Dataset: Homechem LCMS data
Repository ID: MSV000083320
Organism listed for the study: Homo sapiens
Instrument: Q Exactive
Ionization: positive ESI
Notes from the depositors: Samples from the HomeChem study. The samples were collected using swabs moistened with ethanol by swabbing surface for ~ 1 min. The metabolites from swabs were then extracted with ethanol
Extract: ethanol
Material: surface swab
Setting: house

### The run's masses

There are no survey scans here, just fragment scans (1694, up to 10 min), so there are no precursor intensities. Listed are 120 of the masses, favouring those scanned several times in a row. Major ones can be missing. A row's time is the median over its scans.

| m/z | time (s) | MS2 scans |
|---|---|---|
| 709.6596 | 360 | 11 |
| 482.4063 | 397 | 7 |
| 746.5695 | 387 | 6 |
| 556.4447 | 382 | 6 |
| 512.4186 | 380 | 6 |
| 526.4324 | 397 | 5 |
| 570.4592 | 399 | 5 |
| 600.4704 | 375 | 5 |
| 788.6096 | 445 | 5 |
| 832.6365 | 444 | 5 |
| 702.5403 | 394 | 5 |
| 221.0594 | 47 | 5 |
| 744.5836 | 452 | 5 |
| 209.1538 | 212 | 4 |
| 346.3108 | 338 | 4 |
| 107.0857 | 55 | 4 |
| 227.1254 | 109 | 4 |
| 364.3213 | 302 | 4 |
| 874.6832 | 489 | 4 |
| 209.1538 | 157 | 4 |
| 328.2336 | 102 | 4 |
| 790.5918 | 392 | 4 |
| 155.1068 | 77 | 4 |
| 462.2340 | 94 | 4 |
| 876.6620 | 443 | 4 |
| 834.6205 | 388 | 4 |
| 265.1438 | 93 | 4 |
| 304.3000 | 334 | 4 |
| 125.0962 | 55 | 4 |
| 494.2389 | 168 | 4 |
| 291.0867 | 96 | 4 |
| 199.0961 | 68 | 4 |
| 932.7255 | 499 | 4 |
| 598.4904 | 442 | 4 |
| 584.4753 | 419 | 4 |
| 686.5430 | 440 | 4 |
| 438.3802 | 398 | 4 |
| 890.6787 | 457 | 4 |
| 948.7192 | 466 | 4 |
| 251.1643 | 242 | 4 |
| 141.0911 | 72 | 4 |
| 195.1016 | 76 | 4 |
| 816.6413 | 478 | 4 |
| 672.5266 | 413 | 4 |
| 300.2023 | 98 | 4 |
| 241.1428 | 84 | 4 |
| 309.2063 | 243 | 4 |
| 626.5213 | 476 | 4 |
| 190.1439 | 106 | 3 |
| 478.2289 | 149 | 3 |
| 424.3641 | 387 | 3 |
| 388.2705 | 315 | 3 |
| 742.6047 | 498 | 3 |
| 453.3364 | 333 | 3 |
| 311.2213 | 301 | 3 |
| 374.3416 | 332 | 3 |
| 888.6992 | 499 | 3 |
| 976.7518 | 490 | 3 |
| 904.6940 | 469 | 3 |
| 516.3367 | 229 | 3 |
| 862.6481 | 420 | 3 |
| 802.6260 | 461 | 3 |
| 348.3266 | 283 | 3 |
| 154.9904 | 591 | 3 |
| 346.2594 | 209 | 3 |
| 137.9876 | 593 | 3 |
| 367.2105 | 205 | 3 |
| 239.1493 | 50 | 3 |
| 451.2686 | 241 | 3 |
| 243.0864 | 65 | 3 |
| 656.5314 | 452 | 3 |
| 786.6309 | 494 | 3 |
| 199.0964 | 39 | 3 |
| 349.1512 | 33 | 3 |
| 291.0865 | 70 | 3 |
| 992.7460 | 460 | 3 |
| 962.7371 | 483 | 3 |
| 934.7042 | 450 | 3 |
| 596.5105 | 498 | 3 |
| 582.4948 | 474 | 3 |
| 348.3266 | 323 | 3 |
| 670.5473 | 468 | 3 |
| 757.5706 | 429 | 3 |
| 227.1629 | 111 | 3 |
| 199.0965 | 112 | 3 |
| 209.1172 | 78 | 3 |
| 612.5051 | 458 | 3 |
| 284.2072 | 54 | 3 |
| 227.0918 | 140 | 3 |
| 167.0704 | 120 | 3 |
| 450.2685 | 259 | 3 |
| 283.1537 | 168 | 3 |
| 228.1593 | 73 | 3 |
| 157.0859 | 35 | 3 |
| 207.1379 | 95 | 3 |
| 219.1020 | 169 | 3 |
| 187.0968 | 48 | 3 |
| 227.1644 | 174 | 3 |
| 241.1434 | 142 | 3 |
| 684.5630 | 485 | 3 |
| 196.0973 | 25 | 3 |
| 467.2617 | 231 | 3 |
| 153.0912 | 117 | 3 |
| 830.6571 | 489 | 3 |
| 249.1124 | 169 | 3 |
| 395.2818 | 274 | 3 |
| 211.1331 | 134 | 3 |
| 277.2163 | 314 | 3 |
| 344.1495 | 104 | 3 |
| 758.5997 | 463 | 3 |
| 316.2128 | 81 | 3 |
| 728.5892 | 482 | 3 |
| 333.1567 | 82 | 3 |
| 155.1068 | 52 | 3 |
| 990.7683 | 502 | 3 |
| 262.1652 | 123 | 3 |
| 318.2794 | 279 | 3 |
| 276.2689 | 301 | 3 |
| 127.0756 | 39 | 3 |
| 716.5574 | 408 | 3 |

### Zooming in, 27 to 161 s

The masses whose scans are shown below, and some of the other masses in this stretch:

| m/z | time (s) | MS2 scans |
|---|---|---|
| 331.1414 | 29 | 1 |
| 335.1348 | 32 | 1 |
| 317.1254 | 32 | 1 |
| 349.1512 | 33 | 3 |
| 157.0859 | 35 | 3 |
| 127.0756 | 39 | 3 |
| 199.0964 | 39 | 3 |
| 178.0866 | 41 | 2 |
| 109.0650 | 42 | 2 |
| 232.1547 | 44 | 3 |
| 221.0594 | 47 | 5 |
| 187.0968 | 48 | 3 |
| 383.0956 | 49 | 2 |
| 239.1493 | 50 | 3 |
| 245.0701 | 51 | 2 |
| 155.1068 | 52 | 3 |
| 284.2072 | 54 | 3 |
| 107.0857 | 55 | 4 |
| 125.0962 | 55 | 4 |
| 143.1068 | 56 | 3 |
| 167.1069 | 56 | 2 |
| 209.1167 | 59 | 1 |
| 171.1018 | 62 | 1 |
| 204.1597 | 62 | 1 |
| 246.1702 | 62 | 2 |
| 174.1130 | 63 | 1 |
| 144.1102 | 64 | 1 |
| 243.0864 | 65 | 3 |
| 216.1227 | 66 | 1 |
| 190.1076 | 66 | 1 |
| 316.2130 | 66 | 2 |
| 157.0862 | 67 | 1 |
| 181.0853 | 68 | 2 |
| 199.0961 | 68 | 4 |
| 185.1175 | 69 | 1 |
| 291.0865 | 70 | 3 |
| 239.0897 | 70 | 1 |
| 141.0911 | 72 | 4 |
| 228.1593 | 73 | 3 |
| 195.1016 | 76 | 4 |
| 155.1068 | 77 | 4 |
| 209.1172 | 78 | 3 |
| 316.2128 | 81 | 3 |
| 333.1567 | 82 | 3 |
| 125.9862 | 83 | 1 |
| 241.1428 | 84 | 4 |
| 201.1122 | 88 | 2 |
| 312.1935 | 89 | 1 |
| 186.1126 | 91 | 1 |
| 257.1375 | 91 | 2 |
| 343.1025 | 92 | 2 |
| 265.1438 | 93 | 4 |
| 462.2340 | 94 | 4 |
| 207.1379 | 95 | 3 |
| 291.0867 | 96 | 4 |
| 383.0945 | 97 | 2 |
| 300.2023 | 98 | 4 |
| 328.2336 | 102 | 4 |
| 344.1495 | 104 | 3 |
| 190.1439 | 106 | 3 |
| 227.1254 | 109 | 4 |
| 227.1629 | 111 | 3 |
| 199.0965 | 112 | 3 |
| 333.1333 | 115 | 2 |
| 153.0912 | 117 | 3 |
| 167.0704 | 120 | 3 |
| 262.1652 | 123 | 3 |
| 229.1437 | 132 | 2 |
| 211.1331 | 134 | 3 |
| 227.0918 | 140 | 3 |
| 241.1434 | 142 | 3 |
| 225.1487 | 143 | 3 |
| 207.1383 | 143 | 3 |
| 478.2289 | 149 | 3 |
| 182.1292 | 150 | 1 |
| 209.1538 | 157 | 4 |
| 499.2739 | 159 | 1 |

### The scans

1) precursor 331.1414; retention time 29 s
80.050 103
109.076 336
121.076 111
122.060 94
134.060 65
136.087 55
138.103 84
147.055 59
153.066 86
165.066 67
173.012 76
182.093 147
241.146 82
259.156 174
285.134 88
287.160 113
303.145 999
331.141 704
Ion formula probably C16H19N4O4+. Another ion of the same compound would help confirm this. Estimated probability 0.57.
Fragment ions:
  331.141 C16H19N4O4+ precursor
  303.145 C15H19N4O3+
  285.134 C15H17N4O2+
  259.156 C14H19N4O+
  241.146 C14H17N4+
  182.093 C8H12N3O2+
  165.066 C8H9N2O2+
  153.066 C7H9N2O2+
  147.055 C8H7N2O+
  138.103 C7H12N3+
  136.087 C7H10N3+
  134.060 C8H8NO+
  122.060 C7H8NO+
  121.076 C7H9N2+
  109.076 C6H9N2+
  80.050 C5H6N+

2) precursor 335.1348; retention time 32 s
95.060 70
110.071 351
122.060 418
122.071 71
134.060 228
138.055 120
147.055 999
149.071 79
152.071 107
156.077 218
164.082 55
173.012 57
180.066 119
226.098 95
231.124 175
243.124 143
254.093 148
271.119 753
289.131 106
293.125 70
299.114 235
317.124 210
Ion C15H19N4O5+, likely [M+H]+ of C15H18N4O5; structure open. Estimated probability 0.72.
Ranked candidates for C15H18N4O5 [M+H]+:
  O=Cc1ccc(CO)n1CCC(=O)NC(Cc1cnc[nH]1)C(=O)O (in silico): 12%
  Cc1ncc(CC(=O)NC(Cc2cnc[nH]2)C(=O)O)c(CO)c1O (in silico): 5%
  not listed: 83%
Fragment ions:
  317.124 C15H17N4O4+
  299.114 C15H15N4O3+
  293.125 C13H17N4O4+
  289.131 C14H17N4O3+
  271.119 C14H15N4O2+
  254.093 C14H12N3O2+
  243.124 C13H15N4O+
  231.124 C12H15N4O+
  226.098 C13H12N3O+
  180.066 C9H10NO3+
  164.082 C8H10N3O+
  156.077 C6H10N3O2+
  152.071 C8H10NO2+
  149.071 C8H9N2O+
  147.055 C8H7N2O+
  138.055 C7H8NO2+
  134.060 C8H8NO+
  122.071 C6H8N3+
  122.060 C7H8NO+
  110.071 C5H8N3+
  95.060 C5H7N2+

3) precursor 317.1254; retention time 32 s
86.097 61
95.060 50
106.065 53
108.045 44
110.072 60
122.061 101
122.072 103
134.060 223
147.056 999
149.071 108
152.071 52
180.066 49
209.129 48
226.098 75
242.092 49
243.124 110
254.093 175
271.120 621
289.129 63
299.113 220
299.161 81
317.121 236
Comes out with scan 2, and the two masses fit one molecule, C15H18N4O5, as [M+H]+ there and [M+H-H2O]+ here. That would make the ion C15H17N4O4+.
Fragment ions:
  317.121 C15H17N4O4+ precursor
  299.113 C15H15N4O3+
  289.129 C14H17N4O3+
  271.120 C14H15N4O2+
  254.093 C14H12N3O2+
  243.124 C13H15N4O+
  242.092 C13H12N3O2+
  226.098 C13H12N3O+
  180.066 C9H10NO3+
  152.071 C8H10NO2+
  149.071 C8H9N2O+
  147.056 C8H7N2O+
  134.060 C8H8NO+
  122.072 C6H8N3+
  122.061 C7H8NO+
  110.072 C5H8N3+
  108.045 C6H6NO+
  106.065 C7H8N+
  95.060 C5H7N2+
  86.097 C5H12N+

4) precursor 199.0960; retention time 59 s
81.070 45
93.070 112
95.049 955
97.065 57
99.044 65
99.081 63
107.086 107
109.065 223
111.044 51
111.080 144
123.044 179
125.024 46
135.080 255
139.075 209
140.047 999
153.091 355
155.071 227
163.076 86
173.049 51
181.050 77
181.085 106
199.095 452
Ion formula probably C10H15O4+. This scan alone may not settle the call. Estimated probability 0.51.
Fragment ions:
  199.095 C10H15O4+ precursor
  181.085 C10H13O3+
  163.076 C10H11O2+
  155.071 C8H11O3+
  153.091 C9H13O2+
  140.047 C7H8O3+•
  139.075 C8H11O2+
  135.080 C9H11O+
  125.024 C6H5O3+
  123.044 C7H7O2+
  111.080 C7H11O+
  111.044 C6H7O2+
  109.065 C7H9O+
  107.086 C8H11+
  99.081 C6H11O+
  99.044 C5H7O2+
  97.065 C6H9O+
  95.049 C6H7O+
  93.070 C7H9+
  81.070 C6H9+

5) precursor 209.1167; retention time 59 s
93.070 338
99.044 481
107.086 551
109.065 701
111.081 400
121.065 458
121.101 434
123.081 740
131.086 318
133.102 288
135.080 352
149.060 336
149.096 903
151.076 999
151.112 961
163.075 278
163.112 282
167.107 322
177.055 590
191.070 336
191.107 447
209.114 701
Mass differences fit H2O to 191.107, C2H2O to 167.107, CH2O2 to 163.112, C2H4O2 to 149.096. Low-mass fragments fit 163.112 C11H15O+, 151.112 C10H15O+, 151.076 C9H11O2+, 149.096 C10H13O+, 135.080 C9H11O+, 133.102 C10H13+, 131.086 C10H11+, 123.081 C8H11O+, 121.101 C9H13+, 121.065 C8H9O+, 111.081 C7H11O+, 109.065 C7H9O+, 107.086 C8H11+, 99.044 C5H7O2+, 93.070 C7H9+. No confident formula. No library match.

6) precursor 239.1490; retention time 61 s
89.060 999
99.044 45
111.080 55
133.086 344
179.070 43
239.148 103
[M+H]+ of C10H22O6, probably pentaethylene glycol, OCCOCCOCCOCCOCCO. Estimated probability 0.85. Class: Organooxygen compounds.
Ranked candidates for C10H22O6 [M+H]+:
  pentaethylene glycol, OCCOCCOCCOCCOCCO: 85%
  not listed: 15%
Fragment ions:
  239.148 C10H23O6+ precursor
  133.086 C6H13O3+
  111.080 C7H11O+
  99.044 C5H7O2+
  89.060 C4H9O2+

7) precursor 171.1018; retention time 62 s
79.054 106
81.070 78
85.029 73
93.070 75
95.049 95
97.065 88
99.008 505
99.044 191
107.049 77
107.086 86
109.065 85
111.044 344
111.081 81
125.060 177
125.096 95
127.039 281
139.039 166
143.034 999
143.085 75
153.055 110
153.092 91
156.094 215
Ion C9H15O3+, likely [M+H]+ of C9H14O3; structure open. Estimated probability 0.82.
Ranked candidates for C9H14O3 [M+H]+:
  4-hydroxybut-2-enyl 2-methylbut-2-enoate, CC=C(C)C(=O)OCC=CCO: 16%
  4-hydroxybut-2-enyl 3-methylbut-2-enoate, CC(C)=CC(=O)OCC=CCO: 7%
  2-(Diethoxymethyl)furan, CCOC(OCC)c1ccco1: 4%
  not listed: 73%
Fragment ions:
  153.092 C9H13O2+
  127.039 C6H7O3+
  125.096 C8H13O+
  125.060 C7H9O2+
  111.081 C7H11O+
  111.044 C6H7O2+
  109.065 C7H9O+
  107.086 C8H11+
  107.049 C7H7O+
  99.044 C5H7O2+
  99.008 C4H3O3+
  97.065 C6H9O+
  95.049 C6H7O+
  93.070 C7H9+
  85.029 C4H5O2+
  81.070 C6H9+
  79.054 C6H7+

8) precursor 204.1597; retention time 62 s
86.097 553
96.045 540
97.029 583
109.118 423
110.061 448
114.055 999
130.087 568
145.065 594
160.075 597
Ion formula probably C10H22NO3+. Estimated probability 0.73.
Ranked candidates for C10H21NO3 [M+H]+:
  tert-butyl N-(5-hydroxypentyl)carbamate, CC(C)(C)OC(=O)NCCCCCO: 20%
  not listed: 80%
Fragment ions:
  130.087 C6H12NO2+
  110.061 C6H8NO+
  97.029 C5H5O2+
  96.045 C5H6NO+
  86.097 C5H12N+

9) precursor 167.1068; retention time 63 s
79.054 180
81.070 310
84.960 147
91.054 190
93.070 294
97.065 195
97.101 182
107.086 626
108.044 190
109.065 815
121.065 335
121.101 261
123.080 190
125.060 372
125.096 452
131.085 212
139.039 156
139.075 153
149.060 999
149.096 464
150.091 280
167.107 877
Composition C10H15O2+; not identified further. Estimated probability 1.00.
Fragment ions:
  167.107 C10H15O2+ precursor
  149.096 C10H13O+
  139.075 C8H11O2+
  131.085 C10H11+
  125.096 C8H13O+
  125.060 C7H9O2+
  123.080 C8H11O+
  121.101 C9H13+
  121.065 C8H9O+
  109.065 C7H9O+
  107.086 C8H11+
  97.101 C7H13+
  97.065 C6H9O+
  93.070 C7H9+
  91.054 C7H7+
  81.070 C6H9+
  79.054 C6H7+

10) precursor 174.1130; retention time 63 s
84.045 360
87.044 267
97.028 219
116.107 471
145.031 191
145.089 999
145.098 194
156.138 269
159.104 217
Ion formula probably C8H16NO3+.

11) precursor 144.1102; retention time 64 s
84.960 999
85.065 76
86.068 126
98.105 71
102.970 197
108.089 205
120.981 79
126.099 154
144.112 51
Composition C8H15O2+; not identified further. What was isolated is the M+1 isotope of that ion.

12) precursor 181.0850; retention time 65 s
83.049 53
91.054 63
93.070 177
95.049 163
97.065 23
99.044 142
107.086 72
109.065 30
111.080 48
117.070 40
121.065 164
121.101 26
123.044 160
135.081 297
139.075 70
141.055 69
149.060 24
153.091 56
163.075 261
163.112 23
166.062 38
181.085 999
Mass differences fit H2O to 163.075, CH2O2 to 135.081, C2H4O2 to 121.065, C2H2O3 to 107.086. Low-mass fragments fit 141.055 C7H9O3+, 135.081 C9H11O+, 123.044 C7H7O2+, 121.101 C9H13+, 121.065 C8H9O+, 117.070 C9H9+, 111.080 C7H11O+, 109.065 C7H9O+, 107.086 C8H11+, 99.044 C5H7O2+, 97.065 C6H9O+, 95.049 C6H7O+, 93.070 C7H9+, 91.054 C7H7+, 83.049 C5H7O+. Often a marker: 91.054 (benzyl or tropylium); isomers are possible. No confident formula. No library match.

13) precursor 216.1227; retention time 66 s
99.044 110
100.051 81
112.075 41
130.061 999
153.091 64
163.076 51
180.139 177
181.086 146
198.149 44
Ion formula probably C10H18NO4+. This scan alone may not settle the call.

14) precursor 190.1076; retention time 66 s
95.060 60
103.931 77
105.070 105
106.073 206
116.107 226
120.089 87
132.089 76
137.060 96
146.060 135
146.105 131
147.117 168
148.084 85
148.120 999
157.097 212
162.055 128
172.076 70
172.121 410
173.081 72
Ion formula probably C8H16NO4+. This scan alone may not settle the call.

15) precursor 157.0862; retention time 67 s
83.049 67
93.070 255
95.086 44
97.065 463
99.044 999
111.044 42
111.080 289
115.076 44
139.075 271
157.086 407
Composition C8H13O3+; not identified further. This scan alone may not settle the call. Estimated probability 0.98.
Fragment ions:
  157.086 C8H13O3+ precursor
  139.075 C8H11O2+
  115.076 C6H11O2+
  111.080 C7H11O+
  111.044 C6H7O2+
  99.044 C5H7O2+
  97.065 C6H9O+
  95.086 C7H11+
  93.070 C7H9+
  83.049 C5H7O+

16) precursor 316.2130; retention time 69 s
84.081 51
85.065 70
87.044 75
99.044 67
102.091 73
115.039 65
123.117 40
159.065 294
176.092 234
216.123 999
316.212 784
[M+H]+ of C16H29NO5; best candidate, uncertain: COC(=O)CCC(=O)OCCN1C(C)(C)CC(O)CC1(C)C. Estimated probability 0.66.
Ranked candidates for C16H29NO5 [M+H]+:
  COC(=O)CCC(=O)OCCN1C(C)(C)CC(O)CC1(C)C: 66%
  C=C(CC(=O)OC)OOCCN1C(C)(C)CC(O)CC1(C)C: 6%
  COC(=O)CCC(=O)OCCN1C(C)(C)CCC(O)C1(C)C: 3%
  not listed: 25%
Fragment ions:
  316.212 C16H30NO5+ precursor
  216.123 C10H18NO4+
  176.092 C7H14NO4+
  159.065 C7H11O4+
  123.117 C9H15+
  115.039 C5H7O3+
  102.091 C5H12NO+
  99.044 C5H7O2+
  87.044 C4H7O2+
  85.065 C5H9O+
  84.081 C5H10N+

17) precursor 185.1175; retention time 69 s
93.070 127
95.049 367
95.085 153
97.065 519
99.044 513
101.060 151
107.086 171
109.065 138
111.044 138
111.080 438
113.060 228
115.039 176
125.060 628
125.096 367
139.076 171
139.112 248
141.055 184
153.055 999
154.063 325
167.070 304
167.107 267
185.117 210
Ion C10H17O3+, likely [M+H]+ of C10H16O3; structure open. Estimated probability 0.86.
Fragment ions:
  185.117 C10H17O3+ precursor
  167.107 C10H15O2+
  141.055 C7H9O3+
  139.112 C9H15O+
  139.076 C8H11O2+
  125.096 C8H13O+
  125.060 C7H9O2+
  115.039 C5H7O3+
  113.060 C6H9O2+
  111.080 C7H11O+
  111.044 C6H7O2+
  109.065 C7H9O+
  107.086 C8H11+
  101.060 C5H9O2+
  99.044 C5H7O2+
  97.065 C6H9O+
  95.085 C7H11+
  95.049 C6H7O+
  93.070 C7H9+

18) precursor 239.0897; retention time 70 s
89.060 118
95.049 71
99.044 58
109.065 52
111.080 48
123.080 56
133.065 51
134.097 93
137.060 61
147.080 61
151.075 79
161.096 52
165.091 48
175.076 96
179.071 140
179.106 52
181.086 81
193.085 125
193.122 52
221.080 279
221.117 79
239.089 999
Ion C10H16NaO5+, likely [M+Na]+ of C10H16O5; structure open. Estimated probability 0.90.
Fragment ions:
  239.089 C10H16NaO5+ precursor
  181.086 C10H13O3+
  179.071 C10H11O3+
  165.091 C10H13O2+
  151.075 C9H11O2+
  147.080 C10H11O+
  137.060 C8H9O2+
  133.065 C9H9O+
  123.080 C8H11O+
  111.080 C7H11O+
  109.065 C7H9O+
  99.044 C5H7O2+
  95.049 C6H7O+
  89.060 C4H9O2+

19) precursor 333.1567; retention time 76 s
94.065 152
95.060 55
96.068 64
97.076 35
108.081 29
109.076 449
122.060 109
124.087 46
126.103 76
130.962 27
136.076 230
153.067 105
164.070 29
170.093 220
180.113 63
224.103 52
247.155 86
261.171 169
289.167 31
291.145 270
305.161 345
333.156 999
Mass differences fit CO to 305.161, C2H2O to 291.145, C3H2O3 to 247.155. Low-mass fragments fit 153.067 C7H9N2O2+, 136.076 C8H10NO+, 126.103 C6H12N3+, 124.087 C6H10N3+, 122.060 C7H8NO+, 109.076 C6H9N2+, 108.081 C7H10N+, 97.076 C5H9N2+, 95.060 C5H7N2+, 94.065 C6H8N+. Often a marker: 136.076 (tyrosine immonium); isomers are possible. Formula candidates: C16H21N4O4+, score 0.42. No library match.

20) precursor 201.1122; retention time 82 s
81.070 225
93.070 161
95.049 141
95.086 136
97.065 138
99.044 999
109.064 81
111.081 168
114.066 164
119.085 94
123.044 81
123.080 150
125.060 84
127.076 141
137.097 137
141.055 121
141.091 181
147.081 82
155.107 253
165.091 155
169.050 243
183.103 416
Ion C10H17O4+, likely [M+H]+ of C10H16O4; structure open. Estimated probability 0.89.
Ranked candidates for C10H16O4 [M+H]+:
  6,9-dioxo-decanoic acid, CC(=O)CCC(=O)CCCCC(=O)O: 31%
  not listed: 69%
Fragment ions:
  165.091 C10H13O2+
  155.107 C9H15O2+
  147.081 C10H11O+
  141.091 C8H13O2+
  141.055 C7H9O3+
  137.097 C9H13O+
  127.076 C7H11O2+
  125.060 C7H9O2+
  123.080 C8H11O+
  123.044 C7H7O2+
  119.085 C9H11+
  111.081 C7H11O+
  109.064 C7H9O+
  99.044 C5H7O2+
  97.065 C6H9O+
  95.086 C7H11+
  95.049 C6H7O+
  93.070 C7H9+
  81.070 C6H9+

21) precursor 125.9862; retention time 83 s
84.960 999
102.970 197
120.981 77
Reads as calcium adduct ion (CaC3H4NO2+). Estimated probability 0.65.

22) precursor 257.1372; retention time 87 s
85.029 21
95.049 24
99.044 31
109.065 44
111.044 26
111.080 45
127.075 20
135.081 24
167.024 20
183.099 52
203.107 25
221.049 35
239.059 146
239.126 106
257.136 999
Ion formula probably C11H22NaO5+. Estimated probability 0.71.
Fragment ions:
  257.136 C11H22NaO5+ precursor
  239.126 C11H20NaO4+
  183.099 C8H16NaO3+
  135.081 C9H11O+
  127.075 C7H11O2+
  111.080 C7H11O+
  111.044 C6H7O2+
  109.065 C7H9O+
  99.044 C5H7O2+
  95.049 C6H7O+
  85.029 C4H5O2+

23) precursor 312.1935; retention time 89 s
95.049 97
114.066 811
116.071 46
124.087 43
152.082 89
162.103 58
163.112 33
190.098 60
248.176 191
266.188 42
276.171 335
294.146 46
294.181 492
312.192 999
Low-mass fragments fit 162.103 C9H12N3+, 152.082 C7H10N3O+, 116.071 C5H10NO2+, 114.066 C4H8N3O+, 95.049 C6H7O+. No confident formula. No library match.

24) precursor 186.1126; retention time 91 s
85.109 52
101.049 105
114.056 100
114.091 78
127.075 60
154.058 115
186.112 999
Ion C9H16NO3+, likely [M+H]+ of C9H15NO3; structure open.

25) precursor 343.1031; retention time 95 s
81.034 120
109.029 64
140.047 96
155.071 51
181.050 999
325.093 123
Tentatively COc1cc(C(=O)OCC2OC(O)C(O)C(O)C2O)cc(OC)c1O or a related isomer (C15H20O10, [M+H-H2O]+). Estimated probability 0.59. Class: Tannins.
Fragment ions:
  325.093 C15H17O8+
  181.050 C9H9O4+
  155.071 C8H11O3+
  109.029 C6H5O2+
  81.034 C5H5O+

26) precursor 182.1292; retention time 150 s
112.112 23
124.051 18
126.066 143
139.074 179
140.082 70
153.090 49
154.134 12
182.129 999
Ion C9H16N3O+, likely [M+H]+ of C9H15N3O; structure open. Estimated probability 0.88.
Fragment ions:
  182.129 C9H16N3O+ precursor
  154.134 C8H16N3+
  153.090 C7H11N3O+•
  140.082 C6H10N3O+
  139.074 C6H9N3O+•
  126.066 C5H8N3O+
  124.051 C5H6N3O+
  112.112 C7H14N+

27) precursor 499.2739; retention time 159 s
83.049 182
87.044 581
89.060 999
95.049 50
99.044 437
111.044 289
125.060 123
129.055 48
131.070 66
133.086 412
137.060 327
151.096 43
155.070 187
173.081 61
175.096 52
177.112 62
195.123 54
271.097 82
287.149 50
Ion C22H43O12+, likely [M+H]+ of C22H42O12; structure open. Estimated probability 0.87.
Ranked candidates for C22H42O12 [M+H]+:
  OCCOCCOCCOCCOC1COC2C(OCCOCCOCCOCCO)COC12: 41%
  O=C(CCCCC(=O)OCCOCCOCCOCCO)OCCOCCOCCOCCO: 9%
  not listed: 50%
Fragment ions:
  271.097 C16H15O4+
  195.123 C8H19O5+
  177.112 C8H17O4+
  175.096 C8H15O4+
  173.081 C8H13O4+
  155.070 C8H11O3+
  151.096 C6H15O4+
  137.060 C8H9O2+
  133.086 C6H13O3+
  131.070 C6H11O3+
  129.055 C6H9O3+
  125.060 C7H9O2+
  111.044 C6H7O2+
  99.044 C5H7O2+
  95.049 C6H7O+
  89.060 C4H9O2+
  87.044 C4H7O2+
  83.049 C5H7O+

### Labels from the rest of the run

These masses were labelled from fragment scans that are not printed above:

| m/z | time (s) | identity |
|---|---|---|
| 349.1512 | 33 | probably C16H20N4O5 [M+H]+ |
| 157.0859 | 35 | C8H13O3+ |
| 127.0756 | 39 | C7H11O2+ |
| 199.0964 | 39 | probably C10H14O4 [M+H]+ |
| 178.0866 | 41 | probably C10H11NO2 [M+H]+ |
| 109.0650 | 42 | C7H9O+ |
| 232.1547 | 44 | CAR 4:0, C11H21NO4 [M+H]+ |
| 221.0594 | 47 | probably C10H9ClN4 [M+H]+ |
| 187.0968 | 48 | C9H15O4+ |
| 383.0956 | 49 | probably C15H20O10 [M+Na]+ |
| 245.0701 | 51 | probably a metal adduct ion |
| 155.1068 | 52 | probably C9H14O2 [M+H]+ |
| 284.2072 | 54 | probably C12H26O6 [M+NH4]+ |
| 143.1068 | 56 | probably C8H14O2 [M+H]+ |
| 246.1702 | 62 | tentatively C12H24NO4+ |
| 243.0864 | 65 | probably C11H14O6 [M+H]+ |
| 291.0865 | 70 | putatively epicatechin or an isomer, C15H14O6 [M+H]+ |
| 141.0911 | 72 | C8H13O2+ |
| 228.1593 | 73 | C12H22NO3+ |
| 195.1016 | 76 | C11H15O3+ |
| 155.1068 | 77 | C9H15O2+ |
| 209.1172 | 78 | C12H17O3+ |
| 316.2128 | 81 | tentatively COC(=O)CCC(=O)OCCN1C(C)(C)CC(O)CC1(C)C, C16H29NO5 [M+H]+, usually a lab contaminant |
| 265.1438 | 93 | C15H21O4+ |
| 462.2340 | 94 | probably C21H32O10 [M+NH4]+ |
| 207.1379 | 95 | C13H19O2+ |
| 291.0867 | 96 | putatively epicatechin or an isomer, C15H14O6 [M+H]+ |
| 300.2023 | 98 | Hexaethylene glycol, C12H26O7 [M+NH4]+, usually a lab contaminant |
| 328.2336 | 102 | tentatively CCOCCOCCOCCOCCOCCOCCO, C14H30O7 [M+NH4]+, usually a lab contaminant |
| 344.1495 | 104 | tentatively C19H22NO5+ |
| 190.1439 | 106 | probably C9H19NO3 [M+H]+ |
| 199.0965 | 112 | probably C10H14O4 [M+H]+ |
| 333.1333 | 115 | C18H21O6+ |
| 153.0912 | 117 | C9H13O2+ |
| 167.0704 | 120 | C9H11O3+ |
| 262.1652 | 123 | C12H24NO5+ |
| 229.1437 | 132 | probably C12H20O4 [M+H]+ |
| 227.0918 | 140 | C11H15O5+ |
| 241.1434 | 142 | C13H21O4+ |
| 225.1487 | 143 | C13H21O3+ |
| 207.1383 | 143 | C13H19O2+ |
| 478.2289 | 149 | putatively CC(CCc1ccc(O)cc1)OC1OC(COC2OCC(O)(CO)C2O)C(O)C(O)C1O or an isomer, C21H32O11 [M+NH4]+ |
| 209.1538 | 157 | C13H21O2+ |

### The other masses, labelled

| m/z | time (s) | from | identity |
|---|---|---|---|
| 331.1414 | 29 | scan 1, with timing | probably [M+H-H2O]+ of the molecule that gives 349.1512 (C16H20N4O5) |
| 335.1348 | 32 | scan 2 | probably C15H18N4O5 [M+H]+ |
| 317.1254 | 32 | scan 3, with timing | probably [M+H-H2O]+ of the molecule that gives 335.1348 (C15H18N4O5) |
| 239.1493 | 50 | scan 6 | likely pentaethylene glycol, C10H22O6 [M+H]+, usually a lab contaminant |
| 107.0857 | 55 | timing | probably [M+H-2H2O]+ of the molecule that gives 143.1068 (C8H14O2) |
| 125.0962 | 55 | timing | probably [M+H-H2O]+ of the molecule that gives 143.1068 (C8H14O2) |
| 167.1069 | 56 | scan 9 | C10H15O2+ |
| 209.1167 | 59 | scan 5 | unknown |
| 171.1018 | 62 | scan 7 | probably C9H14O3 [M+H]+ |
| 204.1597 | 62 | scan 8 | tentatively C10H22NO3+ |
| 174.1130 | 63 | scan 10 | tentatively C8H16NO3+ |
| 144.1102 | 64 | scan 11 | perhaps an isotope peak of C8H15O2+ |
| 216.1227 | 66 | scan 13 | tentatively C10H18NO4+ |
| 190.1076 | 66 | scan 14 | tentatively C8H16NO4+ |
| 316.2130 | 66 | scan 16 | tentatively COC(=O)CCC(=O)OCCN1C(C)(C)CC(O)CC1(C)C, C16H29NO5 [M+H]+, usually a lab contaminant |
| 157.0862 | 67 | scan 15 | probably C8H13O3+ |
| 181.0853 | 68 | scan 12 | unknown |
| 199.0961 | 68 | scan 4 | tentatively C10H15O4+ |
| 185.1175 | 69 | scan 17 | probably C10H16O3 [M+H]+ |
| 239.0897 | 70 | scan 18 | probably C10H16O5 [M+Na]+ |
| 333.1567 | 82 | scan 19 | unknown |
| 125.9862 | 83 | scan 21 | probably a calcium adduct ion |
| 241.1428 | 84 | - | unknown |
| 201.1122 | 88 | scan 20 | probably C10H16O4 [M+H]+ |
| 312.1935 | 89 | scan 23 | unknown |
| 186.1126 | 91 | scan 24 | probably C9H15NO3 [M+H]+ |
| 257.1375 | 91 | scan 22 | tentatively C11H22NaO5+ |
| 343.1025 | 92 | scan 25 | tentatively COc1cc(C(=O)OCC2OC(O)C(O)C(O)C2O)cc(OC)c1O or an isomer, C15H20O10 [M+H-H2O]+ |
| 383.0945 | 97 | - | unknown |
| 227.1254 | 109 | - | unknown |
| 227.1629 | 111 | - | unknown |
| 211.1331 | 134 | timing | probably [M+H-H2O]+ of the molecule that gives 229.1437 (C12H20O4) |
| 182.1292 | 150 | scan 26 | probably C9H15N3O [M+H]+ |
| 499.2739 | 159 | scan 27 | probably C22H42O12 [M+H]+ |

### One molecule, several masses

- At 32 s, 2 masses probably come from one molecule, C15H18N4O5: 335.1348 [M+H]+ and 317.1254 [M+H-H2O]+.
- At 33 s, 2 masses probably come from one molecule, C16H20N4O5: 349.1512 [M+H]+ and 331.1414 [M+H-H2O]+.
- At 56 s, 3 masses probably come from one molecule, C8H14O2: 143.1068 [M+H]+, 125.0962 [M+H-H2O]+ and 107.0857 [M+H-2H2O]+.
- At 132 s, 2 masses probably come from one molecule, C12H20O4: 229.1437 [M+H]+ and 211.1331 [M+H-H2O]+.